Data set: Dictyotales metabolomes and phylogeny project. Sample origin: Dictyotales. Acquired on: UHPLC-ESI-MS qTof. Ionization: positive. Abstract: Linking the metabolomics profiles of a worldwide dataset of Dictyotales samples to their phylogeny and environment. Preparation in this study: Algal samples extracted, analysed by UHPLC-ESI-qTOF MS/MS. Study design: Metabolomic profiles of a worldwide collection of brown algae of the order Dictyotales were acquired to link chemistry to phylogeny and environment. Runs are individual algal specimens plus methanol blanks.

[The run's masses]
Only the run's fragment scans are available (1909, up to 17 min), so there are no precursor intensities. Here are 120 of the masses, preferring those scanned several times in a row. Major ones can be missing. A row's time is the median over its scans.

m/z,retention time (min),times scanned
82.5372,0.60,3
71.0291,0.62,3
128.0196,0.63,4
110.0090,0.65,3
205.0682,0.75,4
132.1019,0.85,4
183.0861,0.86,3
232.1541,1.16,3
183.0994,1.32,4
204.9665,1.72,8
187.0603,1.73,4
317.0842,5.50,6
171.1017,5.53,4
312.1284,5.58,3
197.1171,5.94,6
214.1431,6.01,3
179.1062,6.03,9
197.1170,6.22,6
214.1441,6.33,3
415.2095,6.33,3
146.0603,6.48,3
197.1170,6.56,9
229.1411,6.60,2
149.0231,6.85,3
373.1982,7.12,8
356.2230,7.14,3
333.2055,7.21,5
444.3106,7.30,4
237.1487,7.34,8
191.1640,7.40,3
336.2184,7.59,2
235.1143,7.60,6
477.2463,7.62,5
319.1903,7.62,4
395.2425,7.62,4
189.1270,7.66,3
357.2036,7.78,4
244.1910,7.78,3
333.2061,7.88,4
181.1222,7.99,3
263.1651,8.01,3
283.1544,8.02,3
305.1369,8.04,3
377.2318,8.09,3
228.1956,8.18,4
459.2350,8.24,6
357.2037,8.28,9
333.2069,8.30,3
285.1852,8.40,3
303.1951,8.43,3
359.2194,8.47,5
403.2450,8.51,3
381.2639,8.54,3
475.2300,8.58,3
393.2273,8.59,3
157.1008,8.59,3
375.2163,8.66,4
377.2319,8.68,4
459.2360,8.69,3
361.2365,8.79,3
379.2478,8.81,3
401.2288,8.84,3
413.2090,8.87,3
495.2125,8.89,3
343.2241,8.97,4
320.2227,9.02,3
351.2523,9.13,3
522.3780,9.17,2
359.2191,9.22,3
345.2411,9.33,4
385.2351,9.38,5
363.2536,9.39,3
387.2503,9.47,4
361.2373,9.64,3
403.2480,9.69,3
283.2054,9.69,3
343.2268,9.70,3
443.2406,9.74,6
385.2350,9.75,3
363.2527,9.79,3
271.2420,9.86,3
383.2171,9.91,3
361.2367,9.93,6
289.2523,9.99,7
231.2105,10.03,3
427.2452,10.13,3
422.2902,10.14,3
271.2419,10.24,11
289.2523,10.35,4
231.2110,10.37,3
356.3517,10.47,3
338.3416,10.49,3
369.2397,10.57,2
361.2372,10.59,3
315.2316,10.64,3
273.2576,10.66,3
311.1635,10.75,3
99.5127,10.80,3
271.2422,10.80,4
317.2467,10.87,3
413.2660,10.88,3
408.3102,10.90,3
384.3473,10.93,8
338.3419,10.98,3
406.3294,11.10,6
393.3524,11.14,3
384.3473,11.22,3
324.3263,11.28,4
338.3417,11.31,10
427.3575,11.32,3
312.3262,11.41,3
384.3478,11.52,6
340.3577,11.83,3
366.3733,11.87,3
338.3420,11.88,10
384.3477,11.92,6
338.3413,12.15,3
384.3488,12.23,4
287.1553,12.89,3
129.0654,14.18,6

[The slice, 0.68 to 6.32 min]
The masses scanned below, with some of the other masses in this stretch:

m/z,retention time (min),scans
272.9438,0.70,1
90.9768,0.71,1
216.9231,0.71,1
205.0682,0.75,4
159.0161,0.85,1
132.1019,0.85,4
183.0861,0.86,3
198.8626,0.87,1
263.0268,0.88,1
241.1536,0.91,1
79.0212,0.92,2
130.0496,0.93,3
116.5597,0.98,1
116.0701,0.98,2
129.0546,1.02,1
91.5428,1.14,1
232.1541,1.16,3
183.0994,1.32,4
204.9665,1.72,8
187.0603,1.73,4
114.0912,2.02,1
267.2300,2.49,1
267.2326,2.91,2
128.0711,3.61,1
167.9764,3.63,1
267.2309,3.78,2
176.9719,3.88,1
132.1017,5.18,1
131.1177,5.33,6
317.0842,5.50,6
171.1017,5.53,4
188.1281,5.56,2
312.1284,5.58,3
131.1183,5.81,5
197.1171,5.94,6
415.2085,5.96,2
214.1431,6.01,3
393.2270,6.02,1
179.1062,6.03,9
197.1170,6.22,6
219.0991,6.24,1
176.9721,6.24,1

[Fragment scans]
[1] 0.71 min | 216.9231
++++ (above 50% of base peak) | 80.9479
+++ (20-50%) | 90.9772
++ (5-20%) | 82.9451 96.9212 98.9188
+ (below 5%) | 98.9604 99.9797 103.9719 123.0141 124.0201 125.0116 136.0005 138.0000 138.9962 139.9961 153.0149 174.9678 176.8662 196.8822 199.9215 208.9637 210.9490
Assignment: Probably not a sample metabolite as such: salt cluster ion, C2O2ClF3Na3+.

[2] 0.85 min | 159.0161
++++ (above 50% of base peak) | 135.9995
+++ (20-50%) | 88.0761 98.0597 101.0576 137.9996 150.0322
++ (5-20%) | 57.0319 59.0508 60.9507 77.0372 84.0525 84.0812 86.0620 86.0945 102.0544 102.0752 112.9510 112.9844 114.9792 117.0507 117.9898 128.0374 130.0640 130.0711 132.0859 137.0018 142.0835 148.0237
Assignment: Unassigned.

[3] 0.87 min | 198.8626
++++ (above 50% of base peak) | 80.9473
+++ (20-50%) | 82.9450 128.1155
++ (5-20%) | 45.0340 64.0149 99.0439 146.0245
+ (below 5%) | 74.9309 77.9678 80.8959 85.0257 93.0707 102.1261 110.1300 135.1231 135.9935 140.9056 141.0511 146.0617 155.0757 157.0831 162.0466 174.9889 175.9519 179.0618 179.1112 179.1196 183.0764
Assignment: Likely inorganic or metal-containing ion.

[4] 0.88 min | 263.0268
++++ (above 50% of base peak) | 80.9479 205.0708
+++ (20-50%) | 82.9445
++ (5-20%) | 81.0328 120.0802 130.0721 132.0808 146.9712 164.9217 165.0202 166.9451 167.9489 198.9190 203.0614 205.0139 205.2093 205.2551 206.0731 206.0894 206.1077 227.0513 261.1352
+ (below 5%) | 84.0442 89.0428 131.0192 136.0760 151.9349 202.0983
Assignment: Neutral losses: HCl to 227.0513.

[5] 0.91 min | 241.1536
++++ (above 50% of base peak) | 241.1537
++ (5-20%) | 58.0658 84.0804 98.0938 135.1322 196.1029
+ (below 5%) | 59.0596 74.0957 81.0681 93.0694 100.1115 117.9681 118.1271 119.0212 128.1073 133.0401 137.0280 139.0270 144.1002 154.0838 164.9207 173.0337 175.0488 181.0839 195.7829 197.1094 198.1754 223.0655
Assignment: Best ion formula, uncertain: C12H21N2O3+. This scan alone may not settle the call.

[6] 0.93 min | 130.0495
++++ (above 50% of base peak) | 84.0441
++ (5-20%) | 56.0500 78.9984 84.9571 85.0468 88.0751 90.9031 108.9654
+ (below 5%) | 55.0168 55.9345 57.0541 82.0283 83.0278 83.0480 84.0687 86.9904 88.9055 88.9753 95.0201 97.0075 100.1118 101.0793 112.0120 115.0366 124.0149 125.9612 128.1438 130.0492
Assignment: Ion formula C5H8NO3+; adduct and structure open. Class: Carboxylic acids and derivatives.
Annotated peaks: 130.0492 C5H8NO3+ (precursor); 84.0441 C4H6NO+ loss of CH2O2; 56.0500 C3H6N+ loss of C2H2O3
Candidates for C5H7NO3 [M+H]+, with the chance of each: Pyroglutamic acid, O=C1CCC(C(=O)O)N1 26%; 4-Oxoproline, O=C1CNC(C(=O)O)C1 3%; not listed 71%

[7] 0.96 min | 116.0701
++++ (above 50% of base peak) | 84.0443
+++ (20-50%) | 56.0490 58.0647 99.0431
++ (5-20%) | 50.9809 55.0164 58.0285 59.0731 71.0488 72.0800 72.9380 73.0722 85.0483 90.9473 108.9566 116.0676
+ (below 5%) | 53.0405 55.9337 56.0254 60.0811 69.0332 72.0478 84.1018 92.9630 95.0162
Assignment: Likely formula C5H9NO2 ([M+H]+, ion C5H10NO2+).
Annotated peaks: 99.0431 C5H7O2+ loss of NH3; 84.0443 C4H6NO+ loss of CH4O; 72.0800 C4H10N+ loss of CO2; 71.0488 C4H7O+ loss of CH3NO; 60.0811 C3H10N+ loss of C2O2; 58.0647 C3H8N+ loss of C2H2O2; 58.0285 C2H4NO+ loss of C3H6O; 56.0490 C3H6N+ loss of C2H4O2
Candidates for C5H9NO2 [M+H]+, with the chance of each: 2-methoxy-3,4-dihydro-2H-pyrrol-5-ol, COC1CCC(O)=N1 5%; methyl (E)-4-aminobut-2-enoate, COC(=O)C=CCN 5%; not listed 90%

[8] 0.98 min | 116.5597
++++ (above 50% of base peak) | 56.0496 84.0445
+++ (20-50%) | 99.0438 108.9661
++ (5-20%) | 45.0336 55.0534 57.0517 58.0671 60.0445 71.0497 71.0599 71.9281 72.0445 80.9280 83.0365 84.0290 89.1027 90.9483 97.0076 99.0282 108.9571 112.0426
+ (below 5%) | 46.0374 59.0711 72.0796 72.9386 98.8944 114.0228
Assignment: Not annotated.

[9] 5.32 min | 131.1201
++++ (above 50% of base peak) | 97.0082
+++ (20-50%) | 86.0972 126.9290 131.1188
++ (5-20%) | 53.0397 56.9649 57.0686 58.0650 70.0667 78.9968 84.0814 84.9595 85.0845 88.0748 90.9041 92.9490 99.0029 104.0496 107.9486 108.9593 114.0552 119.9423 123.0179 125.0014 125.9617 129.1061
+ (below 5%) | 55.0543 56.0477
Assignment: Low-mass fragments fit 86.0972 C5H12N+, 84.0814 C5H10N+. Possible markers: 86.0972 (leucine or isoleucine immonium).

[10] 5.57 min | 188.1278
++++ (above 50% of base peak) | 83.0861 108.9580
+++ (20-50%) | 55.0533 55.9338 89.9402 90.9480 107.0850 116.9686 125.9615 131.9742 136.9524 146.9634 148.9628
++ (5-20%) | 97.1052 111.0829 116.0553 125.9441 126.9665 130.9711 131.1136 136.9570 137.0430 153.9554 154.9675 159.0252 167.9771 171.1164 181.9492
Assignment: Ion formula C9H18NO3+; adduct and structure open. Much of the strong signal is not assigned to this ion.

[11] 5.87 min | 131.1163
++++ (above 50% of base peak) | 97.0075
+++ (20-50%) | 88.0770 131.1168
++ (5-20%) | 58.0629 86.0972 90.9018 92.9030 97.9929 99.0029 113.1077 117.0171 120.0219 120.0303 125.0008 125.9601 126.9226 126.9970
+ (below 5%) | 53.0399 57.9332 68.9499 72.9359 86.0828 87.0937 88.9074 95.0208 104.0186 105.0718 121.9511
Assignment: Unknown.

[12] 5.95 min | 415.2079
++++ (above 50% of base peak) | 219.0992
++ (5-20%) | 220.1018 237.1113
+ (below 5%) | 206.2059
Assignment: Ion formula C22H32NaO6+; adduct and structure open. Class: Pyrans.
Annotated peaks: 237.1113 C13H17O4+; 219.0992 C11H16NaO3+

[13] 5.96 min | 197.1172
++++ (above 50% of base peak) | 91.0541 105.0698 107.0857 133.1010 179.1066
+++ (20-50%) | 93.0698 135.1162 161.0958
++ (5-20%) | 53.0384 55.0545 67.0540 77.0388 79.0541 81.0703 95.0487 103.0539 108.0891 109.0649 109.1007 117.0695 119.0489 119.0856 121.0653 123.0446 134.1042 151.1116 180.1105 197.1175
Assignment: Loliolide, C11H16O3, [M+H]+, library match (level 2). SMILES CC1(C)CC(O)CC2(C)OC(=O)C=C12. Belongs to Benzofurans.
Annotated peaks: 197.1175 C11H17O3+ (precursor); 179.1066 C11H15O2+ loss of H2O; 161.0958 C11H13O+ loss of 2 H2O; 151.1116 C10H15O+ loss of CH2O2; 135.1162 C10H15+ loss of CH2O3; 133.1010 C10H13+ loss of CH2O2 + H2O; 123.0446 C7H7O2+ loss of C4H10O; 121.0653 C8H9O+ loss of C3H8O2; 119.0856 C9H11+ loss of C2H6O3; 117.0695 C9H9+; 109.1007 C8H13+ loss of C3H4O3; 109.0649 C7H9O+ loss of C4H8O2; 107.0857 C8H11+ loss of C3H6O3; 105.0698 C8H9+ loss of C3H8O3; 103.0539 C8H7+; 95.0487 C6H7O+; 93.0698 C7H9+; 91.0541 C7H7+; 81.0703 C6H9+; 79.0541 C6H7+; 77.0388 C6H5+

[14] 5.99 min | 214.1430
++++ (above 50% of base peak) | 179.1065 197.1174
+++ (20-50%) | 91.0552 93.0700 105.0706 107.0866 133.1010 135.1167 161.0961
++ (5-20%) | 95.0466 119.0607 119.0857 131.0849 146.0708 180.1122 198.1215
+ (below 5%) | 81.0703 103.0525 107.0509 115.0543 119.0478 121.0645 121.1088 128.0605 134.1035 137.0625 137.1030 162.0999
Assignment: Comes out with scan 13, and the two masses fit one molecule, C11H16O3, as [M+H]+ there and [M+NH4]+ here. So this ion is probably C11H20NO3+.
Annotated peaks: 197.1174 C11H17O3+ loss of NH3; 179.1065 C11H15O2+ loss of H2O + NH3; 161.0961 C11H13O+ loss of 2 H2O + NH3; 135.1167 C10H15+ loss of CH5NO3; 133.1010 C10H13+; 131.0849 C10H11+; 121.0645 C8H9O+; 119.0857 C9H11+; 105.0706 C8H9+; 93.0700 C7H9+; 91.0552 C7H7+; 81.0703 C6H9+
Candidates for C11H16O3 [M+NH4]+, with the chance of each: Loliolide, CC1(C)CC(O)CC2(C)OC(=O)C=C12 49%; 8-hydroxy-5,5-dimethyl-4-oxatricyclo[5.2.1.02,6]decan-3-one, CC1(C)OC(=O)C2C3CC(O)C(C3)C21 12%; not listed 39%

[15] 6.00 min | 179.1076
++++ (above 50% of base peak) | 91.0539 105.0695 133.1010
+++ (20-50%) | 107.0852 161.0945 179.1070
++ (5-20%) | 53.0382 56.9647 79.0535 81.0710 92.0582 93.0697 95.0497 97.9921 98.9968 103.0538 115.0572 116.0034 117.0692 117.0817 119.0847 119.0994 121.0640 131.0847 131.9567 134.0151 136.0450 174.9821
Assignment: Likely formula C11H14O2 ([M+H]+, ion C11H15O2+).
Annotated peaks: 179.1070 C11H15O2+ (precursor); 133.1010 C10H13+ loss of CH2O2; 131.0847 C10H11+ loss of CH4O2; 121.0640 C8H9O+ loss of C3H6O; 119.0847 C9H11+ loss of C2H4O2; 117.0692 C9H9+ loss of C2H6O2; 107.0852 C8H11+ loss of C3H4O2; 105.0695 C8H9+ loss of C3H6O2; 103.0538 C8H7+ loss of C3H8O2; 95.0497 C6H7O+ loss of C5H8O; 93.0697 C7H9+ loss of C4H6O2; 91.0539 C7H7+ loss of C4H8O2; 79.0535 C6H7+; 53.0382 C4H5+

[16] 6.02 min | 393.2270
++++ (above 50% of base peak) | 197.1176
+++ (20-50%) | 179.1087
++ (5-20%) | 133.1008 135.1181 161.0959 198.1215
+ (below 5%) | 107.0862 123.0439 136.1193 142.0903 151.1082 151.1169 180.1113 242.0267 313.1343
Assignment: [2M+H]+ of C11H16O3; best candidate, uncertain: Loliolide, CC1(C)CC(O)CC2(C)OC(=O)C=C12. Another ion of the same compound would help confirm this.
Annotated peaks: 197.1176 C11H17O3+; 161.0959 C11H13O+; 133.1008 C10H13+

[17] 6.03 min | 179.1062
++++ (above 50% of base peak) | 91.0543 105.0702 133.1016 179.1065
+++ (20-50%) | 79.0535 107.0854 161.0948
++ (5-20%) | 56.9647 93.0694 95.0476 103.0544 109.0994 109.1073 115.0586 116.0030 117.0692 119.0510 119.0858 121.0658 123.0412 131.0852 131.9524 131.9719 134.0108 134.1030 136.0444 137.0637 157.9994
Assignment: Comes out with scan 16, and the two masses fit one molecule, C11H16O3, as [2M+H]+ there and [M+H-H2O]+ here. That would make the ion C11H15O2+.
Annotated peaks: 179.1065 C11H15O2+ (precursor); 133.1016 C10H13+ loss of CH2O2; 131.0852 C10H11+ loss of CH4O2; 119.0858 C9H11+ loss of C2H4O2; 117.0692 C9H9+ loss of C2H6O2; 107.0854 C8H11+ loss of C3H4O2; 105.0702 C8H9+ loss of C3H6O2; 103.0544 C8H7+ loss of C3H8O2; 93.0694 C7H9+ loss of C4H6O2; 91.0543 C7H7+ loss of C4H8O2; 79.0535 C6H7+

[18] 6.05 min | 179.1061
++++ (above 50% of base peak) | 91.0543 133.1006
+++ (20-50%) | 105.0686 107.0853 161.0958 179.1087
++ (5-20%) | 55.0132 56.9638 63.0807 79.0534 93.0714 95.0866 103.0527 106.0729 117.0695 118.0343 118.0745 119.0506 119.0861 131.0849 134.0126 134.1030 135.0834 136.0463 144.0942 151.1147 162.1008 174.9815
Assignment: Appears at about the same time as scan 16, and together they fit one molecule, C11H16O3, as [2M+H]+ there and [M+H-H2O]+ here. The ion is then C11H15O2+.
Annotated peaks: 179.1087 C11H15O2+ (precursor); 161.0958 C11H13O+ loss of H2O; 133.1006 C10H13+ loss of CH2O2; 131.0849 C10H11+ loss of CH4O2; 119.0861 C9H11+ loss of C2H4O2; 117.0695 C9H9+ loss of C2H6O2; 107.0853 C8H11+ loss of C3H4O2; 91.0543 C7H7+ loss of C4H8O2; 79.0534 C6H7+

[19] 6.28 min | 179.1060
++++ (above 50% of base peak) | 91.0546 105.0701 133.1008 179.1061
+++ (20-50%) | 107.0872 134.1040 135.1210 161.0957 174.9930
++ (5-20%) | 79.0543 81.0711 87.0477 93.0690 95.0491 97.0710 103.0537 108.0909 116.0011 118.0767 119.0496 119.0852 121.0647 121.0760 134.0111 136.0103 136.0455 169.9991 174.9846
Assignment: This mass peaks at the same time as that of scan 16, and the two masses fit one molecule, C11H16O3, as [2M+H]+ there and [M+H-H2O]+ here. So this ion is probably C11H15O2+.
Annotated peaks: 179.1061 C11H15O2+ (precursor); 161.0957 C11H13O+ loss of H2O; 133.1008 C10H13+ loss of CH2O2; 121.0647 C8H9O+ loss of C3H6O; 119.0852 C9H11+ loss of C2H4O2; 119.0496 C8H7O+ loss of C3H8O; 105.0701 C8H9+ loss of C3H6O2; 103.0537 C8H7+ loss of C3H8O2; 95.0491 C6H7O+ loss of C5H8O; 93.0690 C7H9+ loss of C4H6O2; 91.0546 C7H7+ loss of C4H8O2; 79.0543 C6H7+

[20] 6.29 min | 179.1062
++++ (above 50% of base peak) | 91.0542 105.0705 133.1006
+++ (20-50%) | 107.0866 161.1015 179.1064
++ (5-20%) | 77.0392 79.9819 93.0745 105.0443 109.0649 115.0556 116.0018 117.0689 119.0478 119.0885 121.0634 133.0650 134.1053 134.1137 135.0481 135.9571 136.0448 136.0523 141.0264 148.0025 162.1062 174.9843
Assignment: This mass peaks at the same time as that of scan 16, and the two masses fit one molecule, C11H16O3, as [2M+H]+ there and [M+H-H2O]+ here. So this ion is probably C11H15O2+.
Annotated peaks: 179.1064 C11H15O2+ (precursor); 133.1006 C10H13+ loss of CH2O2; 133.0650 C9H9O+ loss of C2H6O; 117.0689 C9H9+ loss of C2H6O2; 109.0649 C7H9O+ loss of C4H6O; 105.0705 C8H9+ loss of C3H6O2; 91.0542 C7H7+ loss of C4H8O2; 77.0392 C6H5+
Candidates, with the chance of each: 1-hydroxy-4a-methyl-1,5,8,8a-tetrahydronaphthalen-2-one, CC12C=CC(=O)C(O)C1CC=CC2 as [M+H]+ 12%; Loliolide, CC1(C)CC(O)CC2(C)OC(=O)C=C12 as [M+H-H2O]+ 8%; 4a,7-dimethyl-6,8a-dihydro-5H-chromen-2-one, CC1=CC2OC(=O)C=CC2(C)CC1 as [M+H]+ 5%; not listed 75%

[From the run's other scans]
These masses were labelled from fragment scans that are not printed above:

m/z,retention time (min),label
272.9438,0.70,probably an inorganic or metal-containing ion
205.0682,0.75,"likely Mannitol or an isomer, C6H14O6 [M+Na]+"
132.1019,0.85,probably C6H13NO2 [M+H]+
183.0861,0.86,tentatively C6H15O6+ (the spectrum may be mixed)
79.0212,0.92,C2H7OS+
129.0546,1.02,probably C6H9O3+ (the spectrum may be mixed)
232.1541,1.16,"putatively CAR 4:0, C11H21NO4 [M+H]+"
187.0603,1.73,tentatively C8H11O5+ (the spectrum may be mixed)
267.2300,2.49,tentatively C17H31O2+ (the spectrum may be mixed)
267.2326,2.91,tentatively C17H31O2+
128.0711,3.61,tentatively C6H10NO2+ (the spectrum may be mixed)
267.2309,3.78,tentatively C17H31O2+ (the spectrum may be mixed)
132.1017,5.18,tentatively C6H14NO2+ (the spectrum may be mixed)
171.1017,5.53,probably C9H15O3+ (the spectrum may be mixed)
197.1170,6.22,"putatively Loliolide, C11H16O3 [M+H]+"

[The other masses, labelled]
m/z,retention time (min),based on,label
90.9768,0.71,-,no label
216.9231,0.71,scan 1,probably a salt cluster ion
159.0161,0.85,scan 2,no label
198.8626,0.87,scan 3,probably an inorganic or metal-containing ion
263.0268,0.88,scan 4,no label
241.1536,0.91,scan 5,tentatively C12H21N2O3+
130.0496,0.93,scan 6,C5H8NO3+
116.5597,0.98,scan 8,no label
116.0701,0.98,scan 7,probably C5H9NO2 [M+H]+
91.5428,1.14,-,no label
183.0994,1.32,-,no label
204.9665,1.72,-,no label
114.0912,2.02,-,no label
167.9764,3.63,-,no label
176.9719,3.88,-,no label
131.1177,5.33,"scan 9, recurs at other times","no label (perhaps background, or a peak's tail)"
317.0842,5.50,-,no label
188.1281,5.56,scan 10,probably C9H18NO3+ (the spectrum may be mixed)
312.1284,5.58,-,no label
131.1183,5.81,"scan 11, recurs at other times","no label (perhaps background, or a peak's tail)"
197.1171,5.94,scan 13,"putatively Loliolide, C11H16O3 [M+H]+"
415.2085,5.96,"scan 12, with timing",probably [2M+Na]+ of the molecule that gives 197.1171 (putatively Loliolide)
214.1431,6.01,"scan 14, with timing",probably [M+NH4]+ of the molecule that gives 197.1171 (putatively Loliolide)
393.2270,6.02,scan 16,"tentatively Loliolide, C11H16O3 [2M+H]+"
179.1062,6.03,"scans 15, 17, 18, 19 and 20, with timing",probably [M+H-H2O]+ of the molecule that gives 393.2270 (tentatively Loliolide)
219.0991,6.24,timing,probably [M+Na]+ of the molecule that gives 197.1170 (putatively Loliolide)
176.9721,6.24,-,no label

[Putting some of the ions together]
- At 5.94 min, 3 masses probably come from one molecule, putatively Loliolide (C11H16O3): 197.1171 [M+H]+, 214.1431 [M+NH4]+ and 415.2085 [2M+Na]+.
- At 6.02 min, 2 masses probably come from one molecule, tentatively Loliolide (C11H16O3): 393.2270 [2M+H]+ and 179.1062 [M+H-H2O]+.
- At 6.22 min, 2 masses probably come from one molecule, putatively Loliolide (C11H16O3): 197.1170 [M+H]+ and 219.0991 [M+Na]+.